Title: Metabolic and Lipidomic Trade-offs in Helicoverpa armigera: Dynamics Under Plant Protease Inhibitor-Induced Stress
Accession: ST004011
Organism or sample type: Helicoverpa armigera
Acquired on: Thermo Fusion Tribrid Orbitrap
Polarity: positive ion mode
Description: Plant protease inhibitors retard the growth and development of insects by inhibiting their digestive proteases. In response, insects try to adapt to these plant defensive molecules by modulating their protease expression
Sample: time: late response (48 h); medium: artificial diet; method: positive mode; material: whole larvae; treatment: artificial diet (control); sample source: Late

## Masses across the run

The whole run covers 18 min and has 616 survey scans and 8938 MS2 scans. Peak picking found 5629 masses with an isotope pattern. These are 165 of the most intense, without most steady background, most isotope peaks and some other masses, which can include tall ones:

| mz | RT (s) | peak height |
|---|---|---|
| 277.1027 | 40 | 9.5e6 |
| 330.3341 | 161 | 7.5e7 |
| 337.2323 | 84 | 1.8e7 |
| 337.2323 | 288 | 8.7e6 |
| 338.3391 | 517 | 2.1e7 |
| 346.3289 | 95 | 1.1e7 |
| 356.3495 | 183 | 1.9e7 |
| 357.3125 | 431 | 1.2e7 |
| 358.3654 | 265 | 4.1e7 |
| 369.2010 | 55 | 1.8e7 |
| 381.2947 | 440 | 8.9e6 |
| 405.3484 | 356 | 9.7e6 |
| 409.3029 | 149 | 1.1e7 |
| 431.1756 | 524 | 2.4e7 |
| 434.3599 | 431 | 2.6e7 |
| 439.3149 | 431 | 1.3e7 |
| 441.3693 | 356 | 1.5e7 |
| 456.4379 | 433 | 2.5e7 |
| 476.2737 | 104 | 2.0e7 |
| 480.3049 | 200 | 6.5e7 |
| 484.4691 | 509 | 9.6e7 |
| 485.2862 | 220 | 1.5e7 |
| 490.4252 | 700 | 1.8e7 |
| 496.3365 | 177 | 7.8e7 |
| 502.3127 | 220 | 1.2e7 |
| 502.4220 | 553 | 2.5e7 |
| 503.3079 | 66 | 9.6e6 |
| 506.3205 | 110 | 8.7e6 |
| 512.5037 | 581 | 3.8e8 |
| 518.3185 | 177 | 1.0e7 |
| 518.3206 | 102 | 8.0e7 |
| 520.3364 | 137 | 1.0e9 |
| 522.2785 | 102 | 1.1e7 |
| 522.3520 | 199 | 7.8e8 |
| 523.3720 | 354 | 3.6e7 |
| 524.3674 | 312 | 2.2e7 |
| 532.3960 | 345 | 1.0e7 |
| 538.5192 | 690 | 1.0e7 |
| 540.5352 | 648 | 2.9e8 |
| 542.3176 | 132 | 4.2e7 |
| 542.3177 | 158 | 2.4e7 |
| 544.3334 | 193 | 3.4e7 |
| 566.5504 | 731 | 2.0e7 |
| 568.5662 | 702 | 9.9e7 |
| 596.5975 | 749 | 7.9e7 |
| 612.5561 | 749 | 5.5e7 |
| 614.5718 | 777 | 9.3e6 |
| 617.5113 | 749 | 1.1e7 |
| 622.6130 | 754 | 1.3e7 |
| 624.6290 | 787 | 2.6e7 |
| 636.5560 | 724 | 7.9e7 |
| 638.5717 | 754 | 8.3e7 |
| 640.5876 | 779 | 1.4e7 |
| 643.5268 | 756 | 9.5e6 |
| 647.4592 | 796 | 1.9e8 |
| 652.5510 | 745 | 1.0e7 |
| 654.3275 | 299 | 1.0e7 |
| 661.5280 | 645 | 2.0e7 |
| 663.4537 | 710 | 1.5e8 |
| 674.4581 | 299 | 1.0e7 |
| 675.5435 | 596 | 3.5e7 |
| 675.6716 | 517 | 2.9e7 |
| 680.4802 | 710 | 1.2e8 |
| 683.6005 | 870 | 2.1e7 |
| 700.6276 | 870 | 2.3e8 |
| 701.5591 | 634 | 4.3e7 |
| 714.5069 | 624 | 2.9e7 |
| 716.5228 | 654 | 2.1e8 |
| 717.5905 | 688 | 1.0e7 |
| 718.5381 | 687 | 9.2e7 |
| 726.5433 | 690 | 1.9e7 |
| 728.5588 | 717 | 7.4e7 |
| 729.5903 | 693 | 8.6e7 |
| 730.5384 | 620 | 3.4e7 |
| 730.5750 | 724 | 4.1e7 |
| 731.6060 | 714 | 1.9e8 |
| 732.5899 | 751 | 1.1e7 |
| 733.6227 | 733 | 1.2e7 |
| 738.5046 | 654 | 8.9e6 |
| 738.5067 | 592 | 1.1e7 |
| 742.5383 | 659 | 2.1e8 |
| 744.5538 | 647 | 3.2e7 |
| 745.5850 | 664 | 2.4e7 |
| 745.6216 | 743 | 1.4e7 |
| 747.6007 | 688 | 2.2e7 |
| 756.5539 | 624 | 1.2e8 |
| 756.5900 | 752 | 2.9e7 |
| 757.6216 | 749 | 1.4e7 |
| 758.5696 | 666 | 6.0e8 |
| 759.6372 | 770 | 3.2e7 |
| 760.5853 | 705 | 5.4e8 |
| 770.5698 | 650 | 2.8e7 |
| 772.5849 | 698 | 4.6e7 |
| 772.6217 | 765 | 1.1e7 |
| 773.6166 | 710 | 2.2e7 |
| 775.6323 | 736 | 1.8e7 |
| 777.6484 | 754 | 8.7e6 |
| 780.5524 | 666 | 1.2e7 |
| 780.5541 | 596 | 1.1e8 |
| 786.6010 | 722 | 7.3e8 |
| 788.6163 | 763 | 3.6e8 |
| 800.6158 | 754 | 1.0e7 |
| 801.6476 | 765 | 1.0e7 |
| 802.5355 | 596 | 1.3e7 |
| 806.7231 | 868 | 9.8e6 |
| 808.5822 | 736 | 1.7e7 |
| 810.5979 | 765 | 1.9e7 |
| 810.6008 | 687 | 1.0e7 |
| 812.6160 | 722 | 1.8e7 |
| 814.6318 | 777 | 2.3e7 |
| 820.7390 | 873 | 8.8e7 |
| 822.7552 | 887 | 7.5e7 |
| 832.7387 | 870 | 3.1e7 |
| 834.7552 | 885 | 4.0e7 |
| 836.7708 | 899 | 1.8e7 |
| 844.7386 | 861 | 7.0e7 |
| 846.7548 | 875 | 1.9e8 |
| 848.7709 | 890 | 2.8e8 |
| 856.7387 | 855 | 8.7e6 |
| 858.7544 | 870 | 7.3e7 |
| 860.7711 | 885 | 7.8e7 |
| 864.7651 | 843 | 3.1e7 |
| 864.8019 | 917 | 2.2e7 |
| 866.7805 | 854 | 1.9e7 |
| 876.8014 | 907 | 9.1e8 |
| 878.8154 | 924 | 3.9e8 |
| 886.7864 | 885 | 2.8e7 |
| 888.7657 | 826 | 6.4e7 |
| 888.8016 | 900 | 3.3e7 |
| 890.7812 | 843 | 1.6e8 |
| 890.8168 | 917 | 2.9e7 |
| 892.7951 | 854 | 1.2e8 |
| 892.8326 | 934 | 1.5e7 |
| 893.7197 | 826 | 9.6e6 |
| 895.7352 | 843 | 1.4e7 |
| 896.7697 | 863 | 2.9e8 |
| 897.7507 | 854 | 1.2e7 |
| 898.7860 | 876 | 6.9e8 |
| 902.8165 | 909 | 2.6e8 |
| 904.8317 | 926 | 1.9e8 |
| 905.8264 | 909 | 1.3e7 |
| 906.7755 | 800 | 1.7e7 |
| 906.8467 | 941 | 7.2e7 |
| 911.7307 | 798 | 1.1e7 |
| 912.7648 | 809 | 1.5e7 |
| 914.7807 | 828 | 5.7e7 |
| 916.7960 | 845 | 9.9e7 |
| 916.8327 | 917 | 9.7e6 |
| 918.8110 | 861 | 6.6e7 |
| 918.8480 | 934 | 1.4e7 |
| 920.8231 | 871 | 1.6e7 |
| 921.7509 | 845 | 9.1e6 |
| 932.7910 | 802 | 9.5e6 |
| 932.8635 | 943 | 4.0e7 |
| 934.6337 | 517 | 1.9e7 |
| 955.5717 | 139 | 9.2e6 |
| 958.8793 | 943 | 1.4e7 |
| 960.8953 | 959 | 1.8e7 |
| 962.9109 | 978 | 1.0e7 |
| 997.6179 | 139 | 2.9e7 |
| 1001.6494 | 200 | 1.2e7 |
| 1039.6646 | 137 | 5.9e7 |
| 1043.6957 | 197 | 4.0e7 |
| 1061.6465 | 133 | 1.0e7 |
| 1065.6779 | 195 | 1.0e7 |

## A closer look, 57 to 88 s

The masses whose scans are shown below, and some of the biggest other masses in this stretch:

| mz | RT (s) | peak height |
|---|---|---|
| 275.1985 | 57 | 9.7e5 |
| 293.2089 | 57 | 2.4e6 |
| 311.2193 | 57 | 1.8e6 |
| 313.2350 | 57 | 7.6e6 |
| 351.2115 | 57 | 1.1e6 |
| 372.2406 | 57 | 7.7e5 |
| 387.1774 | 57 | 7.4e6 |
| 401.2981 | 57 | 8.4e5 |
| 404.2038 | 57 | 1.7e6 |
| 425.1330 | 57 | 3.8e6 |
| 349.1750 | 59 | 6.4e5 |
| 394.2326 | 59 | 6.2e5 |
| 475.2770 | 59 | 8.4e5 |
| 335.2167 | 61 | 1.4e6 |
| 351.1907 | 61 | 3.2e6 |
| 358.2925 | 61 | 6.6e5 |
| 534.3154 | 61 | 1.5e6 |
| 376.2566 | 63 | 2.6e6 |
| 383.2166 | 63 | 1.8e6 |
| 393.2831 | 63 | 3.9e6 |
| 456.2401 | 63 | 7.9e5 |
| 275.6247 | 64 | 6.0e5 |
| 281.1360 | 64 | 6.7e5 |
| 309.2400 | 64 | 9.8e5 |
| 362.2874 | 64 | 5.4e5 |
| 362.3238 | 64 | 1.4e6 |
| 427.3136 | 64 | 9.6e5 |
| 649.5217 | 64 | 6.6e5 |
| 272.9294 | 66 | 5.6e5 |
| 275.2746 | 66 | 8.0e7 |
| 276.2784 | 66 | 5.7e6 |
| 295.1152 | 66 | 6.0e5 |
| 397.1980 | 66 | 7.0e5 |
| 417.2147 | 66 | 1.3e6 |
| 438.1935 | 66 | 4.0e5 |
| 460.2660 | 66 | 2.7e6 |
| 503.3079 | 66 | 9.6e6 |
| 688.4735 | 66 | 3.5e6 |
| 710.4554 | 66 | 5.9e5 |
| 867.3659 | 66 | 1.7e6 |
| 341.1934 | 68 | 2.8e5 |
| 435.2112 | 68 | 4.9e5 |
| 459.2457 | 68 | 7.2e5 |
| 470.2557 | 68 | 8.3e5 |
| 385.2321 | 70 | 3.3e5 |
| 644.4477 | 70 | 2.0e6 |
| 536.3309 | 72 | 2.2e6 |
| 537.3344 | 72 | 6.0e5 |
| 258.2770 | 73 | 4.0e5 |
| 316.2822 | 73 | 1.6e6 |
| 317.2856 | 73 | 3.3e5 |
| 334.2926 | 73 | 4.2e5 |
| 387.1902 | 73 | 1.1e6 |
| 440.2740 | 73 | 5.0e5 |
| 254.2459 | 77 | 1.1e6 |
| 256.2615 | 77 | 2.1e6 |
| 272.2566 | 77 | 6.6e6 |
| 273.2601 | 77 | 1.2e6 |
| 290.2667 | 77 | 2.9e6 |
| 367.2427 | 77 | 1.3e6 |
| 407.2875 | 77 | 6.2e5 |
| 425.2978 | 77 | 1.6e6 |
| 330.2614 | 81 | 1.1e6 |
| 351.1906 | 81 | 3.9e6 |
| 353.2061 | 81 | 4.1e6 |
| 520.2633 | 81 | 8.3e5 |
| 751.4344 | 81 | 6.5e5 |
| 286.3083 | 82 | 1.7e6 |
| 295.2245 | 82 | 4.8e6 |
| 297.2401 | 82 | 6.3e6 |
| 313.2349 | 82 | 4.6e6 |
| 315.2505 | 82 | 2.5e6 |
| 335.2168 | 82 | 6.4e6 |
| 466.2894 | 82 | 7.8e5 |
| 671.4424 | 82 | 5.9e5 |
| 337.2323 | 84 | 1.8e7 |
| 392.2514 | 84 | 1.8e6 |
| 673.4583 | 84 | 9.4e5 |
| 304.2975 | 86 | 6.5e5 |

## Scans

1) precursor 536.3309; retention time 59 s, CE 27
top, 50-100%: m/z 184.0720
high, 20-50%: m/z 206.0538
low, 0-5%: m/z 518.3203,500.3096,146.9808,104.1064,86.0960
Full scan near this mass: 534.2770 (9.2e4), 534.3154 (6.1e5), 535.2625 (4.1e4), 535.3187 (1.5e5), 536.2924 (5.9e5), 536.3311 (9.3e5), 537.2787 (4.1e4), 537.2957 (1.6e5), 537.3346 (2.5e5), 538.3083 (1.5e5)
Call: Tentatively the lipid LPC 18:2;O (C26H50NO8P, [M+H]+). Confidence 0.90.

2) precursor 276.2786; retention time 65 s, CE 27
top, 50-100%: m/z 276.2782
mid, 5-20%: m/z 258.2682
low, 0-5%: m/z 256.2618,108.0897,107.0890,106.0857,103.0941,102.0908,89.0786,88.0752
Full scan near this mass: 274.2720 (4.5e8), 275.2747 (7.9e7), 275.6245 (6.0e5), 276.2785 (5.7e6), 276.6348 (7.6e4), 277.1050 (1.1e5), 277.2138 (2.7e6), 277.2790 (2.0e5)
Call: Losses from the precursor: H2O to 258.2682. Formula: undetermined. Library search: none.

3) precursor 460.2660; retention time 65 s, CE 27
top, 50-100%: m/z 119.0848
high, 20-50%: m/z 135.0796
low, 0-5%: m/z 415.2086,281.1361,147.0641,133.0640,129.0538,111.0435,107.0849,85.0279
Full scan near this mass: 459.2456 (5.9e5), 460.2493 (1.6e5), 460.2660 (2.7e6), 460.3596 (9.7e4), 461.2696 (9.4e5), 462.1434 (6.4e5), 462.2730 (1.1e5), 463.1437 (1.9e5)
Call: Low-mass fragments fit 119.0848 C9H11+. Ranked ion formulas (unconfirmed): C26H38NO6+ 0.21. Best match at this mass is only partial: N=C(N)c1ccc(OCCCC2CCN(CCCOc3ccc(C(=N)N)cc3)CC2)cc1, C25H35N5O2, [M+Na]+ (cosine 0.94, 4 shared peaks).

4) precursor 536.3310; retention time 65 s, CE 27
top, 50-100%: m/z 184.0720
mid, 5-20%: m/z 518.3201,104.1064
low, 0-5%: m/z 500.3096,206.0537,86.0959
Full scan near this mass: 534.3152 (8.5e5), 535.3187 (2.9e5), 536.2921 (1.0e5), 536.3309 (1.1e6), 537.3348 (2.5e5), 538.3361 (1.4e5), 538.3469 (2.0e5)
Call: Tentatively the lipid LPC 18:2;O (C26H50NO8P, [M+H]+). Confidence 0.93.

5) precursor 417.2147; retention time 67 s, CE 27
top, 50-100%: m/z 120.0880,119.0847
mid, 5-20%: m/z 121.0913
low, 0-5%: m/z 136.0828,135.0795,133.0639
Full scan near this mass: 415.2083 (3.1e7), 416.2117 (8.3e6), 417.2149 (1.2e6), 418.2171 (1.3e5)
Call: Low-mass fragments fit 119.0847 C9H11+. Ranked ion formulas (unconfirmed): C19H34N2O6P+ 0.12. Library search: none.

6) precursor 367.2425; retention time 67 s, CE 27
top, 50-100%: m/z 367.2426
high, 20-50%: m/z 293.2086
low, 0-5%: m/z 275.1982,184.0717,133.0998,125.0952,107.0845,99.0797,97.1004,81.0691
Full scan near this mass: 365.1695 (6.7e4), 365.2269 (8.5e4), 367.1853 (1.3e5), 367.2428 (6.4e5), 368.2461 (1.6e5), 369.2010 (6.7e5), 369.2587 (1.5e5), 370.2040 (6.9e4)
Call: Low-mass fragments fit 97.1004 C7H13+, 81.0691 C6H9+. Formula: undetermined. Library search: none.

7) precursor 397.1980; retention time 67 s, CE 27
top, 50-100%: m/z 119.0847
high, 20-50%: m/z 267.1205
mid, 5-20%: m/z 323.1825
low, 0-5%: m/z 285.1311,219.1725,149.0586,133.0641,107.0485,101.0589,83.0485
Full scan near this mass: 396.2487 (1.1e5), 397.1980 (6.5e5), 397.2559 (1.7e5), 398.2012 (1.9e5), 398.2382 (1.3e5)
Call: The ion is C24H29O5+. A better scan would help confirm this. Confidence 0.94.
Chance of each structure for C24H30O6 [M+H-H2O]+: Dimethyldibenzylidene sorbitol, Cc1ccc(C2OC3COC(c4ccc(C)c(C)c4)OC3C(C(O)CO)O2)cc1C (0.17) | Cc1ccc(C)c(C2OC3COC(c4cc(C)ccc4C)OC3C(C(O)CO)O2)c1 (0.06) | other (0.77)

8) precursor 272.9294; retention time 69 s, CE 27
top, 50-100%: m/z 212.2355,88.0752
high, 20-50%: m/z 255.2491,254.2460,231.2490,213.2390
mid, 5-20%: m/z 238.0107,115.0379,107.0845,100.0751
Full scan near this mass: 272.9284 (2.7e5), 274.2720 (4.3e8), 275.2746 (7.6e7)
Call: Formula: undetermined. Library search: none.

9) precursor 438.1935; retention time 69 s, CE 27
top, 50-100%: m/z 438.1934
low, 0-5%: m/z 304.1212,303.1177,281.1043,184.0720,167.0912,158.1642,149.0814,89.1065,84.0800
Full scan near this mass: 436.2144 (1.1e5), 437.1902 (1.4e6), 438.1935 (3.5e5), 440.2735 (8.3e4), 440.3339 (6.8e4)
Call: Low-mass fragments fit 158.1642 C8H20N3+, 89.1065 C4H13N2+, 84.0800 C5H10N+. Commonly read as 84.0800 (lysine or pipecolate immonium), though other structures fit. Formula: undetermined. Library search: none.

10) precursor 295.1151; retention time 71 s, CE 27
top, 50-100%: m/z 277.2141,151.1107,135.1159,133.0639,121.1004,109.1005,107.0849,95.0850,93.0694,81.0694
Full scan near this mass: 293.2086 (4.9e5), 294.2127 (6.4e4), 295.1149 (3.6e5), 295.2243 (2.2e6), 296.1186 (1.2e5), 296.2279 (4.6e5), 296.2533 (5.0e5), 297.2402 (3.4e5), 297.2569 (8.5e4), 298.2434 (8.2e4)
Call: Best ion formula, uncertain: C15H19O6+. Confidence 0.50. The spectrum may be mixed.

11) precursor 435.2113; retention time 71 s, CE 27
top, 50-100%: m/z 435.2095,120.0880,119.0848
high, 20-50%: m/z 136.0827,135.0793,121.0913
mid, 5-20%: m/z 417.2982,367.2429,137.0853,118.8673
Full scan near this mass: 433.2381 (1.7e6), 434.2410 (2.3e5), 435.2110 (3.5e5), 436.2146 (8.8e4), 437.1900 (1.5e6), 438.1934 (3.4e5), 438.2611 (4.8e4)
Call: Best ion formula, uncertain: C22H36KO6+. This ion alone may not settle the call.

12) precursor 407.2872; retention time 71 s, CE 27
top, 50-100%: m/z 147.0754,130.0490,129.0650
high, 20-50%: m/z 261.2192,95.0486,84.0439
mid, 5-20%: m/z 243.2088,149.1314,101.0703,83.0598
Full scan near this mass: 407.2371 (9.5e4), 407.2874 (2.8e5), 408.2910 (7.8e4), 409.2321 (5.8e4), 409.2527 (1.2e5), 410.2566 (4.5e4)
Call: Level 3: C23H38N2O4 | [M+H]+ | FA 18:3 amide of glutamine or isomer. Belongs to N-acyl amide.

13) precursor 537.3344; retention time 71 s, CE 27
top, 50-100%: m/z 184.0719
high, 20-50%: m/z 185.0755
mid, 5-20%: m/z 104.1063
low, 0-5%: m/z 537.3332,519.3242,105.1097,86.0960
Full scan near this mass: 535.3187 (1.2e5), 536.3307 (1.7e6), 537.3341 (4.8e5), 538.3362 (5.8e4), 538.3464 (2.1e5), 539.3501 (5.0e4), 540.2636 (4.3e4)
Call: Tentatively the lipid PC 18:1 (C26H50NO8P, [M+H]+). The selected precursor is its M+1 isotope peak. Confidence 0.53.

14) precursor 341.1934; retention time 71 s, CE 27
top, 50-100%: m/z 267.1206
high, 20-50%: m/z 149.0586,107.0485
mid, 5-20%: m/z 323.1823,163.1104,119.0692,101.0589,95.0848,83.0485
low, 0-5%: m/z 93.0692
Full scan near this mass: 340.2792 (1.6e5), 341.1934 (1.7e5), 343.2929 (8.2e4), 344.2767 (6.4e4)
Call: Ion C18H29O6+, likely [M+H]+ of C18H28O6; structure open. Confidence 0.97. Likely class: Benzene and substituted derivatives.
Chance of each structure for C18H28O6 [M+H]+: CC(C)(C)c1cc(CCC(=O)OCC(CO)(CO)CO)ccc1O (in silico) (0.21) | other (0.79)

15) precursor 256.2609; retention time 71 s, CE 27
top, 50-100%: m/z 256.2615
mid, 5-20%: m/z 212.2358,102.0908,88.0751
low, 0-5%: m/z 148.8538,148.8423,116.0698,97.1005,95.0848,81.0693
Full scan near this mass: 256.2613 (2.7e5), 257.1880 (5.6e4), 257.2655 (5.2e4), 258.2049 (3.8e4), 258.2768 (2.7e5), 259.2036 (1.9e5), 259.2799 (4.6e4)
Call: Ion C16H34NO+, likely [M+H]+ of C16H33NO; structure open. A better scan would help confirm this. Confidence 0.88.
Chance of each structure for C16H33NO [M+H]+: Palmitamide, CCCCCCCCCCCCCCCC(N)=O (0.41) | other (0.59)

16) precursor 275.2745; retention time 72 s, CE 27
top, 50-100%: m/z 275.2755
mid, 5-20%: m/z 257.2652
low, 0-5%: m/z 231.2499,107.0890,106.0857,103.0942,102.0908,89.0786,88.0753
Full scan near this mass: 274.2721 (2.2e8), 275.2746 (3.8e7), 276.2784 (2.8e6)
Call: Formula: undetermined. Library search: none.

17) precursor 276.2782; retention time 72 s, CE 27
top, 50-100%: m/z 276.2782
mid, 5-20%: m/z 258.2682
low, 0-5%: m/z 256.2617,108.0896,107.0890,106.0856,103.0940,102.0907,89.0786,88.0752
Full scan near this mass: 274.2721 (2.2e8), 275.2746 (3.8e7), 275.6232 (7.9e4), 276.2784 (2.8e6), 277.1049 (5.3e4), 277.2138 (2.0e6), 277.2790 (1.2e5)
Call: Formula: undetermined. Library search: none.

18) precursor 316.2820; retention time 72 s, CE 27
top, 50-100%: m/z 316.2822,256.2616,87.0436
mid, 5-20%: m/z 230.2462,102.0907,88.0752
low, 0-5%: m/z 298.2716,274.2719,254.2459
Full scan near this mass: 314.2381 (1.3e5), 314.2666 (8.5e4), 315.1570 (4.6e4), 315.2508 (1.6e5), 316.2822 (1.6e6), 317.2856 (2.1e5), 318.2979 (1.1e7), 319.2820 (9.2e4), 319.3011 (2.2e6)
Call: [M+H]+ of C18H37NO3; a weak lead is 2-[dodecyl(2-hydroxyethyl)amino]ethyl acetate, CCCCCCCCCCCCN(CCO)CCOC(C)=O or something close to it. Confidence 0.59.

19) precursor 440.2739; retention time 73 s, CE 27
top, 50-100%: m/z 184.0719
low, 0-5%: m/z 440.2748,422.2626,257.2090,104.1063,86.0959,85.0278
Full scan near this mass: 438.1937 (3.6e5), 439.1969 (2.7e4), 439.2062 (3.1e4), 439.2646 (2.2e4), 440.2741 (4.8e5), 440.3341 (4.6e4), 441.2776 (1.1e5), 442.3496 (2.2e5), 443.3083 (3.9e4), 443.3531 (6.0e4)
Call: [M+H]+ of LPC 12:0, C20H42NO7P. Confidence 0.94.

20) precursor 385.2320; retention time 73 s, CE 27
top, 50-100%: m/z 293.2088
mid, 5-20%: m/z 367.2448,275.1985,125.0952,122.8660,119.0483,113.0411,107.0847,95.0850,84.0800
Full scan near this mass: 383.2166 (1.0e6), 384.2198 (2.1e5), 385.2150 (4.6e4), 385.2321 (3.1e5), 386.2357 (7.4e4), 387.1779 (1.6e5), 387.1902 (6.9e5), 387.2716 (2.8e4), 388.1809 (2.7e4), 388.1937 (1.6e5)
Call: Low-mass fragments fit 107.0847 C8H11+, 95.0850 C7H11+, 84.0800 C5H10N+. Ranked ion formulas (unconfirmed): C19H33N2O6+ 0.33. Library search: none.

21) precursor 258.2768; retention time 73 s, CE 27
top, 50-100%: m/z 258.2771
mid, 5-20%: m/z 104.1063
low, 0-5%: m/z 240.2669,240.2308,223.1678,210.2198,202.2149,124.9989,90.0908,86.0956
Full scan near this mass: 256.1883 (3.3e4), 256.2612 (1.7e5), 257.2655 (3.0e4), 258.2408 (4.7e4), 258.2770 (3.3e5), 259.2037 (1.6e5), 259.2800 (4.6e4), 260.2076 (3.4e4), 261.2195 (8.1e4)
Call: Best ion formula, uncertain: C16H36NO+. Confidence 0.78.

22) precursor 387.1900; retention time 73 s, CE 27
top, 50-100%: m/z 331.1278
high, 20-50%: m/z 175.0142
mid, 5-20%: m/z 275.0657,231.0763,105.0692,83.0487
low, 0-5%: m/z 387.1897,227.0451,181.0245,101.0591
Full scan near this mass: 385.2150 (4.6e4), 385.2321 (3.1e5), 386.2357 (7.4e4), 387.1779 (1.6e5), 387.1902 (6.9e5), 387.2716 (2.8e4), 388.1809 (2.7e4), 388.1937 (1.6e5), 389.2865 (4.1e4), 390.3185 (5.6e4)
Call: Losses from the precursor: C4H8 to 331.1278. Best ion formula, uncertain: C21H27N2O5+. A better scan would help confirm this. Confidence 0.75.

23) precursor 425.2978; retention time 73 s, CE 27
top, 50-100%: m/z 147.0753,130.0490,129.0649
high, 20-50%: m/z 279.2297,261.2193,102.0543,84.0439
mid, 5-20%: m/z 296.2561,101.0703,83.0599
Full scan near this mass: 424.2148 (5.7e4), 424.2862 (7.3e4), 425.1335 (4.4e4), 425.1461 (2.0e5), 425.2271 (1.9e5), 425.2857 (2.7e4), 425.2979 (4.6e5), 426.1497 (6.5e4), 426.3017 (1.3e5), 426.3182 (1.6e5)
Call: Ion C23H41N2O5+, likely [M+H]+ of C23H40N2O5; structure open. Confidence 0.76. Likely class: Carboxylic acids and derivatives. A better scan would help confirm this. The spectrum may be mixed.

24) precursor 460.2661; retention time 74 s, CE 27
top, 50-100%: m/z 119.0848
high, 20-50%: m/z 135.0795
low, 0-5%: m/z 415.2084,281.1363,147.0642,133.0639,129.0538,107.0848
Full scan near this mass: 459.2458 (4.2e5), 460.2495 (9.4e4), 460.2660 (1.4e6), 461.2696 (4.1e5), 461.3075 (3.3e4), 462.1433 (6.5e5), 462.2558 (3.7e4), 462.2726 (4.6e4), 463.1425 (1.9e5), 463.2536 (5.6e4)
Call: Low-mass fragments fit 119.0848 C9H11+. Ranked ion formulas (unconfirmed): C21H38N3O8+ 0.32; C26H38NO6+ 0.18. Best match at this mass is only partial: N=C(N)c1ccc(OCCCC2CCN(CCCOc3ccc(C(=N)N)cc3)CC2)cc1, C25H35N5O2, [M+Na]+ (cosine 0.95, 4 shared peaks).

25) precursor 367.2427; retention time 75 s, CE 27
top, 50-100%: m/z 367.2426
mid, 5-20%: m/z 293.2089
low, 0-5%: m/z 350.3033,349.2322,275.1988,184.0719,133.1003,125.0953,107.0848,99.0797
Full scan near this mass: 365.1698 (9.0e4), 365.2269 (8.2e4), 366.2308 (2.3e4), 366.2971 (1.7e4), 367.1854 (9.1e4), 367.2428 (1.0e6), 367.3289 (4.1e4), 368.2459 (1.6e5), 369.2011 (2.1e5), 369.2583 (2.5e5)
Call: Losses from the precursor: H2O to 349.2322. Low-mass fragments fit 133.1003 C10H13+, 107.0848 C8H11+. Ranked ion formulas (unconfirmed): C19H36NaO5+ 0.16. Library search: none.

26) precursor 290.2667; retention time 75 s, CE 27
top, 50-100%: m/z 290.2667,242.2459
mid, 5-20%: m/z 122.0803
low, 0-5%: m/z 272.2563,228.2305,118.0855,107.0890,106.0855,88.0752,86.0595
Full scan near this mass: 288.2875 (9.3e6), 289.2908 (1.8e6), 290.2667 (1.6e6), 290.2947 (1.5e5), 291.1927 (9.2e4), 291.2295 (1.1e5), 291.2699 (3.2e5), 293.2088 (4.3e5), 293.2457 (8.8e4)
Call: Ion C16H36NO3+, likely [M+H]+ of C16H35NO3; structure open. Confidence 0.80. Likely class: Organonitrogen compounds.
Chance of each structure for C16H35NO3 [M+H]+: N,N-bis(2-hydroxyethyl)dodecan-1-amine oxide, CCCCCCCCCCCC[N+]([O-])(CCO)CCO (0.46) | other (0.54)

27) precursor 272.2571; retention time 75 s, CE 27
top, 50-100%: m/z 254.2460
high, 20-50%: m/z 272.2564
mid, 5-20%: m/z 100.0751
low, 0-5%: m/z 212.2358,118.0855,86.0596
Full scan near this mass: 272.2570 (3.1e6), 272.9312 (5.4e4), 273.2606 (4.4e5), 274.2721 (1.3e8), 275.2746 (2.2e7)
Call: The ion is C16H34NO2+. May be an in-source fragment. Confidence 1.00.

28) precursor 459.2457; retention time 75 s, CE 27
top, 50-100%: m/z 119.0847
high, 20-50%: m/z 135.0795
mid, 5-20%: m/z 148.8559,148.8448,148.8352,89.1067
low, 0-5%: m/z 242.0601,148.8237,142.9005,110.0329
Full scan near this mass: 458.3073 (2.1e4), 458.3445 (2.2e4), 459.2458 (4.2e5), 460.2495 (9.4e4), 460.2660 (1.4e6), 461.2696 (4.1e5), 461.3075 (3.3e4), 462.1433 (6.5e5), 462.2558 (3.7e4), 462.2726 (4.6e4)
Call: Low-mass fragments fit 119.0847 C9H11+, 89.1067 C4H13N2+. Formula: undetermined. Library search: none.

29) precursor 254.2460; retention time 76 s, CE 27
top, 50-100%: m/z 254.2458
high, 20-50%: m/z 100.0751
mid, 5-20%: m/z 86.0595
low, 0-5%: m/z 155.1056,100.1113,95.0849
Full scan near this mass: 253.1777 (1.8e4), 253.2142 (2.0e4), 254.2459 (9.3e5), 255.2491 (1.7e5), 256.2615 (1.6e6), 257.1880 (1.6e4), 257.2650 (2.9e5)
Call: Elutes with scan 27, which has this ion among its fragments, so it may be a piece formed before the scan. Without that clue: The ion is C16H32NO+. Confidence 0.99.

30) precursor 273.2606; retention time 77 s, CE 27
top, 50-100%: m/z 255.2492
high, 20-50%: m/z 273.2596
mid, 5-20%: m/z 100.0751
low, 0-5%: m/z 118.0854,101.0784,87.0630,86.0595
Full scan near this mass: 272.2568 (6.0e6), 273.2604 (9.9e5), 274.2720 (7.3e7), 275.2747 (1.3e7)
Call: Losses from the precursor: H2O to 255.2492. The ion is C16H34NO2+. The selected precursor is its M+1 isotope peak.

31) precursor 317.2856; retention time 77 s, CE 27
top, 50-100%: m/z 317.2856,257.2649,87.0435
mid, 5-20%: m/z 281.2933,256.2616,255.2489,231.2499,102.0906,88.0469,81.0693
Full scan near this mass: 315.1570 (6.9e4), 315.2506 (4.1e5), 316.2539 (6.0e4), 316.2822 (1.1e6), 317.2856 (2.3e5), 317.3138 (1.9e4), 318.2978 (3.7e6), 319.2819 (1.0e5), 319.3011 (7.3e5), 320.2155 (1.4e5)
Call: Losses from the precursor: C2H4O2 to 257.2649. Best ion formula, uncertain: C18H38NO3+. The selected precursor is its M+1 isotope peak.

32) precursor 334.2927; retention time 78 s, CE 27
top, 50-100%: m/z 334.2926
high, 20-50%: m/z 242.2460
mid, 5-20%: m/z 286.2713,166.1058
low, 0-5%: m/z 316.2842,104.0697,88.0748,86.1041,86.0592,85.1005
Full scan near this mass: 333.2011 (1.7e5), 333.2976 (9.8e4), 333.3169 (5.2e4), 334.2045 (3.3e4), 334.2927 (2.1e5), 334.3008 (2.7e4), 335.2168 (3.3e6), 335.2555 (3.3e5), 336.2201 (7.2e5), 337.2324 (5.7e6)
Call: Ion C18H40NO4+, likely [M+H]+ of C18H39NO4; structure open. Confidence 0.91. Likely class: Organonitrogen compounds.
Chance of each structure for C18H39NO4 [M+H]+: CCCCCCCCCCCC[N+]([O-])(CCO)CCOCCO (in silico) (0.12) | 3-[2,3-dihydroxypropyl(dodecyl)amino]propane-1,2-diol, CCCCCCCCCCCCN(CC(O)CO)CC(O)CO (0.11) | other (0.77)

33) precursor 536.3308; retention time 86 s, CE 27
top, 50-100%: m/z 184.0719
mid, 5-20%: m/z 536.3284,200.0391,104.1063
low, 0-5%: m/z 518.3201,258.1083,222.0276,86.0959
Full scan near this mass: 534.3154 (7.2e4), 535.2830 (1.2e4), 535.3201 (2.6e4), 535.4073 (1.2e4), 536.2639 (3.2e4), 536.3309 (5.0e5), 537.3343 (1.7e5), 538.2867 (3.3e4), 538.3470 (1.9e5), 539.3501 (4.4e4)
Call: Tentatively the lipid LPC 18:2;O (C26H50NO8P, [M+H]+). Confidence 0.93.

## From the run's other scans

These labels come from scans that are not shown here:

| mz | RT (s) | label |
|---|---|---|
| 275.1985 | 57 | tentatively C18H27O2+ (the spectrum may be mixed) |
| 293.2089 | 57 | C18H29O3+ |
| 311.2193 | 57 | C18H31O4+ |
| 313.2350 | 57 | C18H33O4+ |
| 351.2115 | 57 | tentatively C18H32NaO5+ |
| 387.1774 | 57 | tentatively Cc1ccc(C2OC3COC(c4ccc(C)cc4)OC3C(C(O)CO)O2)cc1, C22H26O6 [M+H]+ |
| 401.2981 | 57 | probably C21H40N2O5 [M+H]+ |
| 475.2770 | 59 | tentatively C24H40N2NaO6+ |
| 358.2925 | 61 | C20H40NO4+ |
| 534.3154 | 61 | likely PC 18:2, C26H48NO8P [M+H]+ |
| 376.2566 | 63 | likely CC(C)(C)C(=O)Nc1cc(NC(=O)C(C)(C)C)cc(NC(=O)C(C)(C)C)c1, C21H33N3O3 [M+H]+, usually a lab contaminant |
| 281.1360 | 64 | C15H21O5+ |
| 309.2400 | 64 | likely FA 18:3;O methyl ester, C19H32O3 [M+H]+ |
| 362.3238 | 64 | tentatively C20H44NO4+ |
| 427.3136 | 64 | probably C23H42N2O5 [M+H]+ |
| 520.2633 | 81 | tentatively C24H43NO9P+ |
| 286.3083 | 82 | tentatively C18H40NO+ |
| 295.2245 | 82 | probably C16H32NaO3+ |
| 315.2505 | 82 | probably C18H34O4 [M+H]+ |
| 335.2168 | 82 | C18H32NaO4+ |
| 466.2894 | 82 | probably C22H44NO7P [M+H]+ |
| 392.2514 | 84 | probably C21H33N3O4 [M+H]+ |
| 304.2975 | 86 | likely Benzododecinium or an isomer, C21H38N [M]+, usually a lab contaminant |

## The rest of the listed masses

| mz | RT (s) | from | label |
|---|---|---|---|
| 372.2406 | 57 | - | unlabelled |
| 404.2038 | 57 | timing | probably [M+NH4]+ of the molecule that gives 387.1774 (C22H26O6) |
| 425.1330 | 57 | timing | probably [M+K]+ of the molecule that gives 387.1774 (C22H26O6) |
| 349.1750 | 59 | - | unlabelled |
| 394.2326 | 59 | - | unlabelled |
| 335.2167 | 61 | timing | probably [M+Na]+ of the molecule that gives 313.2350 (C18H32O4) |
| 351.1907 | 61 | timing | probably [M+K]+ of the molecule that gives 313.2350 (C18H32O4) |
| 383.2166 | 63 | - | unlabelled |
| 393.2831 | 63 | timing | probably [M+NH4]+ of the molecule that gives 376.2566 (C21H33N3O3), usually a lab contaminant |
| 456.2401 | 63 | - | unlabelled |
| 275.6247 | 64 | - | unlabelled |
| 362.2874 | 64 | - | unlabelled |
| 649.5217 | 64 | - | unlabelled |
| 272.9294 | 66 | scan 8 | unlabelled |
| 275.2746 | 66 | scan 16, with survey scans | probably an isotope peak of 274.2720 |
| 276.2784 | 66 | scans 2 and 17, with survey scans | probably an isotope peak of 274.2720 |
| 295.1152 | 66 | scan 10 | tentatively C15H19O6+ (the spectrum may be mixed) |
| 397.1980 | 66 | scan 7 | probably C24H29O5+ |
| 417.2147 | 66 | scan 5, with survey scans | probably an isotope peak of 415.2084 |
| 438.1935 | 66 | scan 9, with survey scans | probably an isotope peak of 437.1902 |
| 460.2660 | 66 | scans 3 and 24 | unlabelled |
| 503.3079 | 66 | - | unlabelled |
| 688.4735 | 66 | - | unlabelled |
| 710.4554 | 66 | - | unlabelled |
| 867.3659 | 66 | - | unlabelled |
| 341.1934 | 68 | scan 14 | probably C18H28O6 [M+H]+ |
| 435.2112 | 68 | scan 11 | tentatively C22H36KO6+ |
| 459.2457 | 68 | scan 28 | unlabelled |
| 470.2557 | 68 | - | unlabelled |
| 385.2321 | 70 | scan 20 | unlabelled |
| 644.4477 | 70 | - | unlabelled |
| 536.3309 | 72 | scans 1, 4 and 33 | tentatively LPC 18:2;O, C26H50NO8P [M+H]+ |
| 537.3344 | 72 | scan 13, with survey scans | probably an isotope peak of 536.3309 |
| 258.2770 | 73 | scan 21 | tentatively C16H36NO+ |
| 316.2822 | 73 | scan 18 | tentatively 2-[dodecyl(2-hydroxyethyl)amino]ethyl acetate or an isomer, C18H37NO3 [M+H]+, usually a lab contaminant |
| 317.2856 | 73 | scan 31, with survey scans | probably an isotope peak of 316.2822 |
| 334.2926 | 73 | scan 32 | probably C18H39NO4 [M+H]+ |
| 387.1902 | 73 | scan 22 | tentatively C21H27N2O5+ |
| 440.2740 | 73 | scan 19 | LPC 12:0, C20H42NO7P [M+H]+, often an added standard |
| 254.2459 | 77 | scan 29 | C16H32NO+ |
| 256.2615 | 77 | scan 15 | probably C16H33NO [M+H]+ |
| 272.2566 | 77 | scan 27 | C16H34NO2+ |
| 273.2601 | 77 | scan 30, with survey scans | probably an isotope peak of 272.2566 |
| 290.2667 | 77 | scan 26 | probably C16H35NO3 [M+H]+ |
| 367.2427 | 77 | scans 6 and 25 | unlabelled |
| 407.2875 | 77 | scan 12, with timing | tentatively FA 18:3 amide of glutamine or an isomer, C23H38N2O4 [M+H]+, though it may just be [M+H-H2O]+ of the molecule that gives 425.2978 (C23H40N2O5) |
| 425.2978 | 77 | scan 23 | probably C23H40N2O5 [M+H]+ (the spectrum may be mixed) |
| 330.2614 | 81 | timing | probably [M+NH4]+ of the molecule that gives 335.2168 (C18H32O4) |
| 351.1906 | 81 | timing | probably [M+K]+ of the molecule that gives 335.2168 (C18H32O4) |
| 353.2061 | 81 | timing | probably [M+K]+ of the molecule that gives 315.2505 (C18H34O4) |
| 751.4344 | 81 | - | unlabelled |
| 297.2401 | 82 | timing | probably [M+H-H2O]+ of the molecule that gives 315.2505 (C18H34O4) |
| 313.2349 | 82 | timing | probably [M+H]+ of the molecule that gives 335.2168 (C18H32O4) |
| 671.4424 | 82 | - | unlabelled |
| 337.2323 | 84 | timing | probably [M+Na]+ of the molecule that gives 315.2505 (C18H34O4) |
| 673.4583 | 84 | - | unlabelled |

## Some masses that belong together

- At 57 s, 3 masses probably come from one molecule, tentatively Cc1ccc(C2OC3COC(c4ccc(C)cc4)OC3C(C(O)CO)O2)cc1 (C22H26O6): 387.1774 [M+H]+, 404.2038 [M+NH4]+ and 425.1330 [M+K]+.
- At 57 s, 3 masses probably come from one molecule, C18H32O4: 313.2350 [M+H]+, 335.2167 [M+Na]+ and 351.1907 [M+K]+.
- At 63 s, 2 masses probably come from one molecule, likely CC(C)(C)C(=O)Nc1cc(NC(=O)C(C)(C)C)cc(NC(=O)C(C)(C)C)c1 (C21H33N3O3), usually a lab contaminant: 376.2566 [M+H]+ and 393.2831 [M+NH4]+.
- At 82 s, 4 masses probably come from one molecule, C18H34O4: 315.2505 [M+H]+, 337.2323 [M+Na]+, 353.2061 [M+K]+ and 297.2401 [M+H-H2O]+.
- At 82 s, 4 masses probably come from one molecule, C18H32O4: 335.2168 [M+Na]+, 313.2349 [M+H]+, 330.2614 [M+NH4]+ and 351.1906 [M+K]+.